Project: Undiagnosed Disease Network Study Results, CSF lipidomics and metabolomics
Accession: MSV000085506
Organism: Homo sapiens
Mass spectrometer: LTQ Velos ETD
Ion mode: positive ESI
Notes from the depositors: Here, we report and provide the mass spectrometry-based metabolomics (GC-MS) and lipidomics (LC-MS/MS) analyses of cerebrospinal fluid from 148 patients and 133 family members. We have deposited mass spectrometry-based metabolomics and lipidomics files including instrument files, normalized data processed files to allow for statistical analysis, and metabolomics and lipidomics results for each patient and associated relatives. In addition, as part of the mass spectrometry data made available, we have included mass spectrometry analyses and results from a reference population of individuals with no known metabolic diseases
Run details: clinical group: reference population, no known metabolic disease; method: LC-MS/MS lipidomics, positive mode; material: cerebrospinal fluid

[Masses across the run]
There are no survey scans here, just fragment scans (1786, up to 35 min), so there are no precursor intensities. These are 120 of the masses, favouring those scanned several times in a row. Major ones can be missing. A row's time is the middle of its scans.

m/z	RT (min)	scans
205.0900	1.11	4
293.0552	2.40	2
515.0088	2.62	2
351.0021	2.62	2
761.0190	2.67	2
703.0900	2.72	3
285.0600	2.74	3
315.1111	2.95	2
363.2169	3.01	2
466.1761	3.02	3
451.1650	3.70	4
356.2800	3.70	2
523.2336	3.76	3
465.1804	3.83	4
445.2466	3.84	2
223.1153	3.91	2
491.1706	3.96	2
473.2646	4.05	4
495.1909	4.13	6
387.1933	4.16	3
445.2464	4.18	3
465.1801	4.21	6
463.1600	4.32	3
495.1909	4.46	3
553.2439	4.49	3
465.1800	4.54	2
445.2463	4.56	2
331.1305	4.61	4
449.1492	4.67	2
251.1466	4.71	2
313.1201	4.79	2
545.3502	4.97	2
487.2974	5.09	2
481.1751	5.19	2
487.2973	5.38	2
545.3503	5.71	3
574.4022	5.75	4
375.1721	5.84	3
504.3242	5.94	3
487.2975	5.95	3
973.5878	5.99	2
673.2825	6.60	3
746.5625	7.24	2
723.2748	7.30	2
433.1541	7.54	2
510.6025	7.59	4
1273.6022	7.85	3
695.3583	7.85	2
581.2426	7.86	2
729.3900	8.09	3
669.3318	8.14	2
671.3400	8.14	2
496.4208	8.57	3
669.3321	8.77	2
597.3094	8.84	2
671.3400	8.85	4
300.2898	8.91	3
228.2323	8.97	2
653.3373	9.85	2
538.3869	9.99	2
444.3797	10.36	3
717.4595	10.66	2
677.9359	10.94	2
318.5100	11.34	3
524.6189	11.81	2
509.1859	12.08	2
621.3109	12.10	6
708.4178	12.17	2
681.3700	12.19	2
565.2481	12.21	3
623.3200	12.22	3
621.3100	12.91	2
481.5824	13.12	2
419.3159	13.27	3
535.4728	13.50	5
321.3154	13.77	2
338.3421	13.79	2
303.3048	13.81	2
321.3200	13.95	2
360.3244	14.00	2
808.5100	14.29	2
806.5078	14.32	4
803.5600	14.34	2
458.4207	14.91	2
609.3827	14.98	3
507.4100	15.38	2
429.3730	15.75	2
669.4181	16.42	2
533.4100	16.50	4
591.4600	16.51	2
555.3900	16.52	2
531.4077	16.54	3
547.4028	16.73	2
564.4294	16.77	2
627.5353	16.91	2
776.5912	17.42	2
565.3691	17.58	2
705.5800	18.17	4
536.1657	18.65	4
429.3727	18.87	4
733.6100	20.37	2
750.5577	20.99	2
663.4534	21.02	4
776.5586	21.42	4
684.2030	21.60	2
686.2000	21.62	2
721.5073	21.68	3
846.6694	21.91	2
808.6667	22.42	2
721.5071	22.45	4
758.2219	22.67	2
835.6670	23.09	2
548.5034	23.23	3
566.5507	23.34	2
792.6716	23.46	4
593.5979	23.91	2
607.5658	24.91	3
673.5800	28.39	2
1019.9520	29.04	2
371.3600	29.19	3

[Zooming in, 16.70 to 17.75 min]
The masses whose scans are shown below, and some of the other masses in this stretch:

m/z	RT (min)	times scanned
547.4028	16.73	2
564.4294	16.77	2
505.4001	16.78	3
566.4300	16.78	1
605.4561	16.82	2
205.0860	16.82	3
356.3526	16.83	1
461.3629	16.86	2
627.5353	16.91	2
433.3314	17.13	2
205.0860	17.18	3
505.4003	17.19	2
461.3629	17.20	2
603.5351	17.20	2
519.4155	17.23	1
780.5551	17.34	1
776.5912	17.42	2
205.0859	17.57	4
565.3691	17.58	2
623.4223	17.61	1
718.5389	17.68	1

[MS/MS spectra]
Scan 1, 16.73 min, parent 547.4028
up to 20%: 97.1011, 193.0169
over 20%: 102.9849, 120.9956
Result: Best ion formula, uncertain: C30H59O6S+. Confidence 0.88.
Peaks: m/z 193.0169 C6H9O5S+ | m/z 120.9956 C3H5O3S+ | m/z 102.9849 C3H3O2S+

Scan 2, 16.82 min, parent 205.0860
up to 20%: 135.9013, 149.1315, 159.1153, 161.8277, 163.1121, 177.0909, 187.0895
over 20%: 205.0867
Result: Composition C12H13O3+; not identified further. A better scan would help confirm this.

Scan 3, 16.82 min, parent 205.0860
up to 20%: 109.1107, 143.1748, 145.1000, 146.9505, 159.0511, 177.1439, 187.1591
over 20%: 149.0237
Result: Ion C12H13O3+, likely [M+H]+ of C12H12O3; structure open. Confidence 0.81.
Chance of each structure for C12H14O4 [M+H-H2O]+: 0.10 Monobutyl phthalate, CCCCOC(=O)c1ccccc1C(=O)O | 0.90 something else
Peaks: m/z 149.0237 C8H5O3+ (loss of C4H8)

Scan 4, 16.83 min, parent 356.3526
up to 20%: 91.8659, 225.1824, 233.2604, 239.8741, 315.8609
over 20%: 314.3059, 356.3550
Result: Composition C22H46NO2+; not identified further. Confidence 0.99. Class: Carboxylic acids and derivatives.
Peaks: m/z 356.3550 C22H46NO2+ precursor | m/z 314.3059 C19H40NO2+ (loss of C3H6)

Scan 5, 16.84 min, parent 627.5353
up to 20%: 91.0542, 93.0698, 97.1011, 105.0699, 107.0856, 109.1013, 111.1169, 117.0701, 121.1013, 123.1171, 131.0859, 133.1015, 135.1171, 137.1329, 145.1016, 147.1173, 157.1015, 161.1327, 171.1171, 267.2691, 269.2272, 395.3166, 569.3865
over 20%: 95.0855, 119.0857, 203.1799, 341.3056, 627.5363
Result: Best ion formula, uncertain: C41H71O4+.
Peaks: m/z 627.5363 C41H71O4+ precursor | m/z 395.3166 C24H43O4+ | m/z 341.3056 C21H41O3+ | m/z 269.2272 C20H29+ | m/z 267.2691 C18H35O+ | m/z 203.1799 C15H23+ | m/z 171.1171 C13H15+ | m/z 161.1327 C12H17+ | m/z 157.1015 C12H13+ | m/z 147.1173 C11H15+ | m/z 145.1016 C11H13+ | m/z 137.1329 C10H17+ | m/z 135.1171 C10H15+ | m/z 133.1015 C10H13+ | m/z 131.0859 C10H11+ | m/z 123.1171 C9H15+ | m/z 121.1013 C9H13+ | m/z 119.0857 C9H11+ | m/z 117.0701 C9H9+ | m/z 111.1169 C8H15+ | m/z 109.1013 C8H13+ | m/z 107.0856 C8H11+ | m/z 105.0699 C8H9+ | m/z 97.1011 C7H13+ | m/z 95.0855 C7H11+ | m/z 93.0698 C7H9+ | m/z 91.0542 C7H7+

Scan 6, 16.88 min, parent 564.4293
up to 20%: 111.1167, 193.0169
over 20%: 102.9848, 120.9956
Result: Ion C30H62NO6S+, likely [M+NH4]+ of C30H58O6S; structure open. Confidence 0.83.
Chance of each structure for C30H58O6S [M+NH4]+: 0.46 Propanoic acid, 3,3'-sulfonylbis-, didodecyl ester, CCCCCCCCCCCCOC(=O)CCS(=O)(=O)CCC(=O)OCCCCCCCCCCCC | 0.54 something else
Peaks: m/z 193.0169 C6H9O5S+ | m/z 120.9956 C3H5O3S+ | m/z 102.9848 C3H3O2S+

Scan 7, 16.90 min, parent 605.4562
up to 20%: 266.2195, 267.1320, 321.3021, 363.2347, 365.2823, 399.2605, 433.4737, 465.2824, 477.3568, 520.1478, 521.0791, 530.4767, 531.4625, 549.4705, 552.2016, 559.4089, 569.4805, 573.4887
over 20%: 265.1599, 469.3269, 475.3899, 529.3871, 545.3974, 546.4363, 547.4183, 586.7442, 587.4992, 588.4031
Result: Best ion formula, uncertain: C40H61O4+.

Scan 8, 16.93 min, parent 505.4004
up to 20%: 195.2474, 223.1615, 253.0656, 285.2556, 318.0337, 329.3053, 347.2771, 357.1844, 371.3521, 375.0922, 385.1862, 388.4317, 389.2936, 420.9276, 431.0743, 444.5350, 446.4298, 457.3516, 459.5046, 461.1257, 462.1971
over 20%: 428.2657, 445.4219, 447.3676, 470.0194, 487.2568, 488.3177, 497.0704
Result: Best ion formula, uncertain: C30H53N2O4+. A better scan would help confirm this. Some main peaks are unassigned, so the spectrum may be mixed.

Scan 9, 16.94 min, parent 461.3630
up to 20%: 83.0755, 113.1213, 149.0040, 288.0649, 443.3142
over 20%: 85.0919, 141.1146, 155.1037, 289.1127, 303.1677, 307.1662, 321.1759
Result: Best ion formula, uncertain: C29H49O4+. A better scan would help confirm this. Some main peaks are unassigned, so the spectrum may be mixed.

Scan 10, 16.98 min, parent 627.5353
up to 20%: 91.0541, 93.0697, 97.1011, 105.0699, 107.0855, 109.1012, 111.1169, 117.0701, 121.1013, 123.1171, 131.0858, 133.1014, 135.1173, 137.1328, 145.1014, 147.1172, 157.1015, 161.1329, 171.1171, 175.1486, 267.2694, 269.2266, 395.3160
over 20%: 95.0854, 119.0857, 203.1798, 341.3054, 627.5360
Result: Composition C41H71O4+; not identified further. Confidence 0.96. Class: Glycerolipids.
Peaks: m/z 627.5360 C41H71O4+ precursor | m/z 395.3160 C24H43O4+ | m/z 341.3054 C21H41O3+ | m/z 269.2266 C20H29+ | m/z 267.2694 C18H35O+ | m/z 203.1798 C15H23+ | m/z 175.1486 C13H19+ | m/z 171.1171 C13H15+ | m/z 161.1329 C12H17+ | m/z 157.1015 C12H13+ | m/z 147.1172 C11H15+ | m/z 145.1014 C11H13+ | m/z 137.1328 C10H17+ | m/z 135.1173 C10H15+ | m/z 133.1014 C10H13+ | m/z 131.0858 C10H11+ | m/z 123.1171 C9H15+ | m/z 121.1013 C9H13+ | m/z 119.0857 C9H11+ | m/z 117.0701 C9H9+ | m/z 111.1169 C8H15+ | m/z 109.1012 C8H13+ | m/z 107.0855 C8H11+ | m/z 105.0699 C8H9+ | m/z 97.1011 C7H13+ | m/z 95.0854 C7H11+ | m/z 93.0697 C7H9+ | m/z 91.0541 C7H7+

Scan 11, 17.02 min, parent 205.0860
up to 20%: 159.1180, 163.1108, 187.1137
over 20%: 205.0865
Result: Best ion formula, uncertain: C12H13O3+. A better scan would help confirm this.

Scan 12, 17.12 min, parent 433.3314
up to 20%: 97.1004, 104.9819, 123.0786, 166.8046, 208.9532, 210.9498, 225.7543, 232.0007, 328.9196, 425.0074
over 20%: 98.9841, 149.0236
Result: Best ion formula, uncertain: C27H45O4+. Confidence 0.58.
Chance of each structure for C27H44O4 [M+H]+: 0.16 2-O-decyl 1-O-nonyl benzene-1,2-dicarboxylate, CCCCCCCCCCOC(=O)c1ccccc1C(=O)OCCCCCCCCC | 0.84 something else
Peaks: m/z 149.0236 C8H5O3+

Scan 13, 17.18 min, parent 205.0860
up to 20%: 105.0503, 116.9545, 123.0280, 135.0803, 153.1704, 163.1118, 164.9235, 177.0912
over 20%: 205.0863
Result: Best ion formula, uncertain: C12H13O3+.

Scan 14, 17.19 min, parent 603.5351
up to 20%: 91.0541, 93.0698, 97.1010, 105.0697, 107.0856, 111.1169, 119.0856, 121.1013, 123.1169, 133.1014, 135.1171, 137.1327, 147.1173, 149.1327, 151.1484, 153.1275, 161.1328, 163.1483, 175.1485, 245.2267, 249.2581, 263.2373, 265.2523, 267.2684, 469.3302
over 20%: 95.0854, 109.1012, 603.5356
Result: Ion C39H71O4+, likely [M+H-H2O]+ of C39H72O5; structure open. Confidence 0.92. Class: Glycerolipids.
Peaks: m/z 603.5356 C39H71O4+ precursor | m/z 267.2684 C18H35O+ | m/z 265.2523 C18H33O+ | m/z 263.2373 C18H31O+ | m/z 249.2581 C18H33+ | m/z 245.2267 C18H29+ | m/z 175.1485 C13H19+ | m/z 163.1483 C12H19+ | m/z 161.1328 C12H17+ | m/z 153.1275 C10H17O+ | m/z 151.1484 C11H19+ | m/z 149.1327 C11H17+ | m/z 147.1173 C11H15+ | m/z 137.1327 C10H17+ | m/z 135.1171 C10H15+ | m/z 133.1014 C10H13+ | m/z 123.1169 C9H15+ | m/z 121.1013 C9H13+ | m/z 119.0856 C9H11+ | m/z 111.1169 C8H15+ | m/z 109.1012 C8H13+ | m/z 107.0856 C8H11+ | m/z 105.0697 C8H9+ | m/z 97.1010 C7H13+ | m/z 95.0854 C7H11+ | m/z 93.0698 C7H9+ | m/z 91.0541 C7H7+

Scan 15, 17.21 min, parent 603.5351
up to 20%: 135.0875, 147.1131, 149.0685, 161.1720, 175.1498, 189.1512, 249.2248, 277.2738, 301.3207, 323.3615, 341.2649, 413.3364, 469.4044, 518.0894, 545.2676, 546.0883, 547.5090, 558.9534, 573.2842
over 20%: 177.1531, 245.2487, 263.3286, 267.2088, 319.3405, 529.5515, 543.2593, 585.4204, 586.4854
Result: Composition C39H71O4+; not identified further. A better scan would help confirm this.

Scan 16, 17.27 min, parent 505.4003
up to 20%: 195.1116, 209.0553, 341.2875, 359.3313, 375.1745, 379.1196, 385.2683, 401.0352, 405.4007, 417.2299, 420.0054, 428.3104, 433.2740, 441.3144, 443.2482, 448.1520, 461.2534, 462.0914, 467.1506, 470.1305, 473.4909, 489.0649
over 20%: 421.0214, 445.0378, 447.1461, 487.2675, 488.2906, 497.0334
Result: Best ion formula, uncertain: C30H53N2O4+. A better scan would help confirm this. Some main peaks are unassigned, so the spectrum may be mixed.

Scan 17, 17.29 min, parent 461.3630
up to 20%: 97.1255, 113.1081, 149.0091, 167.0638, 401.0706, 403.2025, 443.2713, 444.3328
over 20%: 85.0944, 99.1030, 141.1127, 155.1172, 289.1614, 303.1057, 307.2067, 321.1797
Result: Best ion formula, uncertain: C29H49O4+. A better scan would help confirm this. Some main peaks are unassigned, so the spectrum may be mixed.

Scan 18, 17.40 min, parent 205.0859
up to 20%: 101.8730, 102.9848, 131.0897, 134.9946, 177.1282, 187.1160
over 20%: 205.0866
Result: Best ion formula, uncertain: C12H13O3+. A better scan would help confirm this.

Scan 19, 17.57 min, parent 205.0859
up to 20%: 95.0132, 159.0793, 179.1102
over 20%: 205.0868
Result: Best ion formula, uncertain: C12H13O3+.

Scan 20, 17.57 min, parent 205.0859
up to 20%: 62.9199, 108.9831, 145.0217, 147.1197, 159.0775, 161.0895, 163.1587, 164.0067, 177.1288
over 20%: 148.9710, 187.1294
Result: Best ion formula, uncertain: C12H13O3+. A better scan would help confirm this. Some main peaks are unassigned, so the spectrum may be mixed.

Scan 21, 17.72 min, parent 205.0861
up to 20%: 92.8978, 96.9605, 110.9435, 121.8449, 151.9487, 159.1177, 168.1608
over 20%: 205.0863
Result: Best ion formula, uncertain: C12H13O3+. A better scan would help confirm this.

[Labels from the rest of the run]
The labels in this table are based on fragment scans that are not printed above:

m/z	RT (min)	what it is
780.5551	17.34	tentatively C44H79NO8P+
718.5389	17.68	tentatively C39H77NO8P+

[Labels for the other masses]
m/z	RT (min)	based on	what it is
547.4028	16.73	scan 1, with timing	probably [M+H]+ of the molecule that gives 564.4294 (C30H58O6S)
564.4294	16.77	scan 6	probably C30H58O6S [M+NH4]+
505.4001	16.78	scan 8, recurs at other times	tentatively C30H53N2O4+ (the spectrum may be mixed) (perhaps background, or a peak's tail)
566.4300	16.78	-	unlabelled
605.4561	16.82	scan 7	tentatively C40H61O4+
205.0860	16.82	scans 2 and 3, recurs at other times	probably C12H12O3 [M+H]+ (perhaps background, or a peak's tail)
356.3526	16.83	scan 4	C22H46NO2+
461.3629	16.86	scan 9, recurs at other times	tentatively C29H49O4+ (the spectrum may be mixed) (perhaps background, or a peak's tail)
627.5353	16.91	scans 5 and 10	tentatively C41H71O4+
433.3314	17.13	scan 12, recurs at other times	tentatively C27H45O4+ (perhaps background, or a peak's tail)
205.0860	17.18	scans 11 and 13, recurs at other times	tentatively C12H13O3+ (perhaps background, or a peak's tail)
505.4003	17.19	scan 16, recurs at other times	tentatively C30H53N2O4+ (the spectrum may be mixed) (perhaps background, or a peak's tail)
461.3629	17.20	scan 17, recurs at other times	tentatively C29H49O4+ (the spectrum may be mixed) (perhaps background, or a peak's tail)
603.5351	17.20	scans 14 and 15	probably C39H72O5 [M+H-H2O]+
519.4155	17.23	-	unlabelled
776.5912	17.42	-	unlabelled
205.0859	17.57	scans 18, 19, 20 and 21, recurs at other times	tentatively C12H13O3+ (perhaps background, or a peak's tail)
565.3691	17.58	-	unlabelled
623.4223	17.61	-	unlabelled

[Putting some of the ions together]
- At 16.77 min, 2 masses probably come from one molecule, C30H58O6S: 564.4294 [M+NH4]+ and 547.4028 [M+H]+.